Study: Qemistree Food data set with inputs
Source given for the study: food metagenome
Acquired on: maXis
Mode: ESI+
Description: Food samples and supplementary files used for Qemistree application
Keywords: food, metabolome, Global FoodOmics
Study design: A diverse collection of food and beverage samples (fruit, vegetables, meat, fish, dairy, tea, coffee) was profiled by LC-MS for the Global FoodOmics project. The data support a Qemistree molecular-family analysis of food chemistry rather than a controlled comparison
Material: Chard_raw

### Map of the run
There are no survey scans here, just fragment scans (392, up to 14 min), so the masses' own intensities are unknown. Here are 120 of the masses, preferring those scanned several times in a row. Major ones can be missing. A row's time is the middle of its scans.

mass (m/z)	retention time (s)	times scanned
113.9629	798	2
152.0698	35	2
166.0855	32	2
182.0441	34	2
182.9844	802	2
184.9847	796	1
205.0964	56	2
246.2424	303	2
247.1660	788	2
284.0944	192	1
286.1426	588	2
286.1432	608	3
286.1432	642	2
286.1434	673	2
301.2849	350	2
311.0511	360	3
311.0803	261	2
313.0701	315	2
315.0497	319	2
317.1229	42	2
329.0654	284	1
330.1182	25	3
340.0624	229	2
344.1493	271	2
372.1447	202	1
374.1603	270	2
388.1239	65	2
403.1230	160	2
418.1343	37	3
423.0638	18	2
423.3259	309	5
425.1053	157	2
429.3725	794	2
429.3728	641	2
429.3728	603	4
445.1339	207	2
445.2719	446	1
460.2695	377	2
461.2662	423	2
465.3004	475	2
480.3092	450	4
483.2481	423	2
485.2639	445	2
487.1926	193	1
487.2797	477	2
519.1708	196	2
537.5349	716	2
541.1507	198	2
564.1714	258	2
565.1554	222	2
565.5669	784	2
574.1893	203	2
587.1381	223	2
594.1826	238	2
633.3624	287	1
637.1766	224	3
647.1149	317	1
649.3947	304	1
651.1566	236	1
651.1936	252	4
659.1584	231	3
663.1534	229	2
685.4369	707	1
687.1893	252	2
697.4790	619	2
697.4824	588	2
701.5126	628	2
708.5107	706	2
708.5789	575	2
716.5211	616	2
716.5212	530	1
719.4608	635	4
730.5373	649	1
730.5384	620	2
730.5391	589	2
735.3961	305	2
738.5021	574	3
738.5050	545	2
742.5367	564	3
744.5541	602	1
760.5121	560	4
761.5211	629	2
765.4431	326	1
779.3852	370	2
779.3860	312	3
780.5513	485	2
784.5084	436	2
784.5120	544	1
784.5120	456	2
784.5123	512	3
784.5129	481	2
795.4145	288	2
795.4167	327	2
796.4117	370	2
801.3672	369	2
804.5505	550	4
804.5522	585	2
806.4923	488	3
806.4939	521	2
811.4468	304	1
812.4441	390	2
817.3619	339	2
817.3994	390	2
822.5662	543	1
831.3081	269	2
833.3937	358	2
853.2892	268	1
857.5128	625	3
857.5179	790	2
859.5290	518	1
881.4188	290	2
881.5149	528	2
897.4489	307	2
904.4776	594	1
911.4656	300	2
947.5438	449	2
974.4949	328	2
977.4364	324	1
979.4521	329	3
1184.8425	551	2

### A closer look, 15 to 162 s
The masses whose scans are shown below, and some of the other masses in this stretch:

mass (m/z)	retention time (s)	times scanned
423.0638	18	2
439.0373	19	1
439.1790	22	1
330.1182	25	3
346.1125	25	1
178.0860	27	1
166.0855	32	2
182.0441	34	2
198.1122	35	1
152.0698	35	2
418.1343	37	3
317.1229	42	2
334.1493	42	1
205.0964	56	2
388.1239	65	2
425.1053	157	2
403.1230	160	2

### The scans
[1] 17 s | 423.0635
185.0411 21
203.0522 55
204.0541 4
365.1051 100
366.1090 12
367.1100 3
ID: Candidate ion formulas, none certain: C14H21ClNaO11+, score 0.10.

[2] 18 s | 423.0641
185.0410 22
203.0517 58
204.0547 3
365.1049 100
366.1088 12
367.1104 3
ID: Candidate ion formulas, none certain: C14H21ClNaO11+, score 0.11.

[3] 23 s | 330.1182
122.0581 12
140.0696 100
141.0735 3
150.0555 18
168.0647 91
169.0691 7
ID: C14H20NO8+; most likely C14H19NO8 as [M+H]+. No structure assigned.
Possible structures for C14H19NO8 [M+H]+ (probability): 13% COc1ccc(NC=O)c(OC2OC(CO)C(O)C(O)C2O)c1 (in silico); 6% Lithospermoside, N#CC=C1C=CC(O)C(O)C1OC1OC(CO)C(O)C(O)C1O; 81% something else
Annotated peaks: 140.0696 C7H10NO2+; 168.0647 C8H10NO3+

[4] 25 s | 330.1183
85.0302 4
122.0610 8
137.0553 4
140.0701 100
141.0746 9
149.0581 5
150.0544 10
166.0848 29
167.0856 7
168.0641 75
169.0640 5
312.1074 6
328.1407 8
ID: C14H20NO8+; most likely C14H19NO8 as [M+H]+. No structure assigned.
Possible structures for C14H19NO8 [M+H]+ (probability): 13% COc1ccc(NC=O)c(OC2OC(CO)C(O)C(O)C2O)c1 (in silico); 6% Lithospermoside, N#CC=C1C=CC(O)C(O)C1OC1OC(CO)C(O)C(O)C1O; 81% something else
Annotated peaks: 140.0701 C7H10NO2+; 149.0581 C9H9O2+; 150.0544 C8H8NO2+; 166.0848 C9H12NO2+; 168.0641 C8H10NO3+; 169.0640 C12H9O+; 312.1074 C14H18NO7+

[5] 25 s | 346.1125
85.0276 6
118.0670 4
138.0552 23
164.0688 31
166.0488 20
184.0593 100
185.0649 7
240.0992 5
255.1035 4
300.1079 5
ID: C14H20NO9+; most likely C14H19NO9 as [M+H]+. No structure assigned.
Annotated peaks: 85.0276 C4H5O2+; 138.0552 C7H8NO2+; 164.0688 C9H10NO2+; 166.0488 C8H8NO3+; 184.0593 C8H10NO4+; 300.1079 C13H18NO7+

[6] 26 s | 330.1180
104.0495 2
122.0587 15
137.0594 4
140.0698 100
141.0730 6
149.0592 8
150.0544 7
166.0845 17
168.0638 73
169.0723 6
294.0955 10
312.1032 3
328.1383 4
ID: C14H20NO8+; most likely C14H19NO8 as [M+H]+. No structure assigned.
Possible structures for C14H19NO8 [M+H]+ (probability): 13% COc1ccc(NC=O)c(OC2OC(CO)C(O)C(O)C2O)c1 (in silico); 6% Lithospermoside, N#CC=C1C=CC(O)C(O)C1OC1OC(CO)C(O)C(O)C1O; 81% something else
Annotated peaks: 122.0587 C7H8NO+; 137.0594 C8H9O2+; 140.0698 C7H10NO2+; 149.0592 C9H9O2+; 150.0544 C8H8NO2+; 166.0845 C9H12NO2+; 168.0638 C8H10NO3+; 294.0955 C14H16NO6+

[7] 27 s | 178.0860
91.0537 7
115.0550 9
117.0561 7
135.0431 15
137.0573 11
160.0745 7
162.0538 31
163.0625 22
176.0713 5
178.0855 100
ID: The ion is C10H12NO2+.
Annotated peaks: 91.0537 C7H7+; 117.0561 C8H7N+•; 135.0431 C8H7O2+; 160.0745 C10H10NO+; 162.0538 C9H8NO2+; 163.0625 C9H9NO2+•; 178.0855 C10H12NO2+ (precursor)

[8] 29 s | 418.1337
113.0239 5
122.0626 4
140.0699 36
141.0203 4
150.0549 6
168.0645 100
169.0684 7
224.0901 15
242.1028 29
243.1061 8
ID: C17H24NO11+; most likely C17H23NO11 as [M+H]+. No structure assigned.
Annotated peaks: 113.0239 C5H5O3+; 140.0699 C7H10NO2+; 150.0549 C8H8NO2+; 168.0645 C8H10NO3+; 224.0901 C11H14NO4+; 242.1028 C11H16NO5+

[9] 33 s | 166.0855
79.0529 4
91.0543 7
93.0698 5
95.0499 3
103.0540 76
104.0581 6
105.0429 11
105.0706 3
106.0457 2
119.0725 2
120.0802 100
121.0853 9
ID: Phenylalanine, C9H11NO2, [M+H]+, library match (level 2). SMILES NC(Cc1ccccc1)C(=O)O. Belongs to Organic acids and derivatives / Carboxylic acids and derivatives.
Annotated peaks: 79.0529 C6H7+ (*c1ccccc1); 91.0543 C7H7+ benzyl/tropylium; 93.0698 C7H9+ (*Cc1ccccc1); 103.0540 C8H7+; 120.0802 C8H10N+ phenylalanine immonium

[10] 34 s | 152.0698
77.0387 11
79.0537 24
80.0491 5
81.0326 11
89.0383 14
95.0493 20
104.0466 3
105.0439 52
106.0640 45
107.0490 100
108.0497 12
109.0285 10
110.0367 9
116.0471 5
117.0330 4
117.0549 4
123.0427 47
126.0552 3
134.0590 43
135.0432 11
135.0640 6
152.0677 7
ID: The ion is C8H10NO2+. Likely class: Phenols.
Annotated peaks: 77.0387 C6H5+; 79.0537 C6H7+; 80.0491 C5H6N+; 81.0326 C5H5O+; 89.0383 C7H5+; 95.0493 C6H7O+; 106.0640 C7H8N+; 107.0490 C7H7O+; 109.0285 C6H5O2+; 123.0427 C7H7O2+; 134.0590 C8H8NO+; 135.0432 C8H7O2+

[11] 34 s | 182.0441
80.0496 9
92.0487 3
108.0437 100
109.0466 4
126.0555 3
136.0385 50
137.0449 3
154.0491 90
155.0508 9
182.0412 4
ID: C8H8NO4+; most likely C8H7NO4 as [M+H]+. No structure assigned.
Annotated peaks: 80.0496 C5H6N+; 108.0437 C6H6NO+; 136.0385 C7H6NO2+; 154.0491 C7H8NO3+

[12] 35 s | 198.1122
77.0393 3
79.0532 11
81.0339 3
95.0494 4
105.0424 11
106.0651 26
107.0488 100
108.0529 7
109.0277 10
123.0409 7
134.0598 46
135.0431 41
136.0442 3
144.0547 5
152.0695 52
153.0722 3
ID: C10H16NO3+; most likely C10H15NO3 as [M+H]+. No structure assigned.
Possible structures for C10H15NO3 [M+H]+ (probability): 33% 4-(2-amino-1-ethoxyethyl)benzene-1,2-diol, CCOC(CN)c1ccc(O)c(O)c1; 67% something else
Annotated peaks: 79.0532 C6H7+; 106.0651 C7H8N+; 107.0488 C7H7O+; 109.0277 C6H5O2+; 134.0598 C8H8NO+; 135.0431 C8H7O2+; 152.0695 C8H10NO2+

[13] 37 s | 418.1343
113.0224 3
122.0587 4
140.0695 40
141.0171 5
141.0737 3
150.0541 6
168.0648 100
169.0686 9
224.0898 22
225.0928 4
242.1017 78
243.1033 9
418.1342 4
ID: C17H24NO11+; most likely C17H23NO11 as [M+H]+. No structure assigned.
Annotated peaks: 122.0587 C7H8NO+; 140.0695 C7H10NO2+; 141.0171 C6H5O4+; 150.0541 C8H8NO2+; 168.0648 C8H10NO3+; 224.0898 C11H14NO4+; 242.1017 C11H16NO5+; 418.1342 C17H24NO11+ (precursor)

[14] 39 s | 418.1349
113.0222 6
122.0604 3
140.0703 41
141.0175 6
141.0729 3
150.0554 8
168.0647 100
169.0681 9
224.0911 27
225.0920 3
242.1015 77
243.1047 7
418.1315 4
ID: C17H24NO11+; most likely C17H23NO11 as [M+H]+. No structure assigned.
Annotated peaks: 113.0222 C5H5O3+; 140.0703 C7H10NO2+; 141.0175 C6H5O4+; 150.0554 C8H8NO2+; 168.0647 C8H10NO3+; 224.0911 C11H14NO4+; 242.1015 C11H16NO5+; 418.1315 C17H24NO11+ (precursor)

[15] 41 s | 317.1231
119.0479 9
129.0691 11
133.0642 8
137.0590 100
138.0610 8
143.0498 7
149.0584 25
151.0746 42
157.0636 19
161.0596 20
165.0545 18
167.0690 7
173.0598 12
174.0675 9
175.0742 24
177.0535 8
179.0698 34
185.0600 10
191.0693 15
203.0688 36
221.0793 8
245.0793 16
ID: [M+H]+ of C14H20O8; a weak lead is Hydroxytyrosol 1-O-glucoside, OCC1OC(OCCc2ccc(O)c(O)c2)C(O)C(O)C1O or something close to it.
Possible structures for C14H20O8 [M+H]+ (probability): 11% Hydroxytyrosol 1-O-glucoside, OCC1OC(OCCc2ccc(O)c(O)c2)C(O)C(O)C1O; 89% something else
Annotated peaks: 119.0479 C8H7O+; 129.0691 C10H9+; 133.0642 C9H9O+; 137.0590 C8H9O2+; 149.0584 C9H9O2+; 151.0746 C9H11O2+; 157.0636 C11H9O+; 161.0596 C10H9O2+; 165.0545 C9H9O3+; 167.0690 C9H11O3+; 173.0598 C11H9O2+; 175.0742 C11H11O2+; 179.0698 C10H11O3+; 185.0600 C12H9O2+; 191.0693 C11H11O3+; 203.0688 C12H11O3+; 221.0793 C12H13O4+; 245.0793 C14H13O4+

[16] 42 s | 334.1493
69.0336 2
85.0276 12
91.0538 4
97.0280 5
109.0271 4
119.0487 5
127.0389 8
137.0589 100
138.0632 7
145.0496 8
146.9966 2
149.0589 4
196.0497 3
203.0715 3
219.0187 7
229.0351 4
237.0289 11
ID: Tentative: 2-Hydroxy-4-(2-hydroxyethyl)phenyl-beta-D-glucopyranoside (C14H20O8, [M+NH4]+), C1(O)C(CO)OC(Oc2ccc(CCO)cc2O)C(O)C1O, or a close isomer. Compound class: Organic oxygen compounds / Organooxygen compounds.
Annotated peaks: 85.0276 C4H5O2+; 127.0389 C6H7O3+; 137.0589 C8H9O2+; 145.0496 C6H9O4+

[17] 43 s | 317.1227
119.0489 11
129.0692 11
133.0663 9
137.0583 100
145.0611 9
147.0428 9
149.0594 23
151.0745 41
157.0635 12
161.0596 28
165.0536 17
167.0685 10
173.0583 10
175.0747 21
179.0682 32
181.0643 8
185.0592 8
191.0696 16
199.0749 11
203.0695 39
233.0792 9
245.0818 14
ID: [M+H]+ of C14H20O8; a weak lead is Hydroxytyrosol 1-O-glucoside, OCC1OC(OCCc2ccc(O)c(O)c2)C(O)C(O)C1O or something close to it.
Possible structures for C14H20O8 [M+H]+ (probability): 11% Hydroxytyrosol 1-O-glucoside, OCC1OC(OCCc2ccc(O)c(O)c2)C(O)C(O)C1O; 89% something else
Annotated peaks: 119.0489 C8H7O+; 129.0692 C10H9+; 137.0583 C8H9O2+; 147.0428 C9H7O2+; 149.0594 C9H9O2+; 151.0745 C9H11O2+; 157.0635 C11H9O+; 161.0596 C10H9O2+; 165.0536 C9H9O3+; 167.0685 C9H11O3+; 173.0583 C11H9O2+; 175.0747 C11H11O2+; 179.0682 C10H11O3+; 181.0643 C13H9O+; 185.0592 C12H9O2+; 191.0696 C11H11O3+; 199.0749 C13H11O2+; 203.0695 C12H11O3+; 233.0792 C13H13O4+

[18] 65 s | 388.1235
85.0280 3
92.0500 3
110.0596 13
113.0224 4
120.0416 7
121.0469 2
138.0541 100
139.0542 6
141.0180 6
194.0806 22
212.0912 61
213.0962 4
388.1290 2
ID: The ion is C16H22NO10+.
Annotated peaks: 110.0596 C6H8NO+; 138.0541 C7H8NO2+; 139.0542 C11H7+; 141.0180 C6H5O4+; 194.0806 C10H12NO3+; 212.0912 C10H14NO4+

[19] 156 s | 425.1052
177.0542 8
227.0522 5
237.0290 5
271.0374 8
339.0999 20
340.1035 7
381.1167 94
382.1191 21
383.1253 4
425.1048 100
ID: The ion is C17H22NaO11+. Another ion of the same compound would help confirm this.

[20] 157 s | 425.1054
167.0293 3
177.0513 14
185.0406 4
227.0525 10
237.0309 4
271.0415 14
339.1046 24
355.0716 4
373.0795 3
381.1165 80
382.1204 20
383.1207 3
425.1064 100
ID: C17H22NaO11+; most likely C17H22O11 as [M+Na]+. No structure assigned.
Possible structures for C17H22O11 [M+Na]+ (probability): 11% O=C(O)CC(=O)OCC1OC(Oc2ccc(CCO)cc2O)C(O)C(O)C1O (in silico); 3% O=C(O)CC(=O)OCC1OC(Oc2cc(CCO)ccc2O)C(O)C(O)C1O (in silico); 86% something else
Annotated peaks: 177.0513 C8H10NaO3+; 185.0406 C6H10NaO5+; 381.1165 C16H22NaO9+; 425.1064 C17H22NaO11+ (precursor)

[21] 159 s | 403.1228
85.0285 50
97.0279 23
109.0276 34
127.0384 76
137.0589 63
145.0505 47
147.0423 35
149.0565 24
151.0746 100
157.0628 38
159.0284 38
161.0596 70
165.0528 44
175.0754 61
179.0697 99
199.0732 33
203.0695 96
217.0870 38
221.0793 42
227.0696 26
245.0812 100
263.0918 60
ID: Elutes with scan 20, and the two masses fit one molecule, C17H22O11, as [M+Na]+ there and [M+H]+ here. That would make the ion C17H23O11+.
Possible structures for C17H22O11 [M+H]+ (probability): 14% O=C(O)CC(=O)OCC1OC(OCCc2ccc(O)c(O)c2)C(O)C(O)C1O (in silico); 86% something else
Annotated peaks: 85.0285 C4H5O2+; 97.0279 C5H5O2+; 109.0276 C6H5O2+; 127.0384 C6H7O3+; 137.0589 C8H9O2+; 147.0423 C9H7O2+; 151.0746 C9H11O2+; 159.0284 C6H7O5+; 161.0596 C10H9O2+; 165.0528 C9H9O3+; 175.0754 C11H11O2+; 179.0697 C10H11O3+; 199.0732 C13H11O2+; 203.0695 C12H11O3+; 221.0793 C12H13O4+; 227.0696 C14H11O3+; 245.0812 C14H13O4+; 263.0918 C14H15O5+

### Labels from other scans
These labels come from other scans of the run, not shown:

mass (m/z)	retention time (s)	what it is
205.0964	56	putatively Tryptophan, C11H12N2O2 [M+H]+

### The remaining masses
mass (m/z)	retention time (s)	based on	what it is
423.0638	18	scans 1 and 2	unassigned
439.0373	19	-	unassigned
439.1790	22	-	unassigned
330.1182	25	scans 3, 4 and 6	probably C14H19NO8 [M+H]+
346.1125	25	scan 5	probably C14H19NO9 [M+H]+
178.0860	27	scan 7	C10H12NO2+
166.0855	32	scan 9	putatively Phenylalanine, C9H11NO2 [M+H]+
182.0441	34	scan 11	probably C8H7NO4 [M+H]+
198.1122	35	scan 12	probably C10H15NO3 [M+H]+
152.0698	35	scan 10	C8H10NO2+
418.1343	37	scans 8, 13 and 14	probably C17H23NO11 [M+H]+
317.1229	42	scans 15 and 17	tentatively Hydroxytyrosol 1-O-glucoside or an isomer, C14H20O8 [M+H]+
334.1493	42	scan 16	tentatively 2-Hydroxy-4-(2-hydroxyethyl)phenyl-beta-D-glucopyranoside or an isomer, C14H20O8 [M+NH4]+
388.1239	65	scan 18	C16H22NO10+
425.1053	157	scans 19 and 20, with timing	probably [M+Na]+ of the molecule that gives 403.1230 (C17H22O11)
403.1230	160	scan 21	probably C17H22O11 [M+H]+

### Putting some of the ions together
- At 160 s, 2 masses probably come from one molecule, C17H22O11: 403.1230 [M+H]+ and 425.1053 [M+Na]+.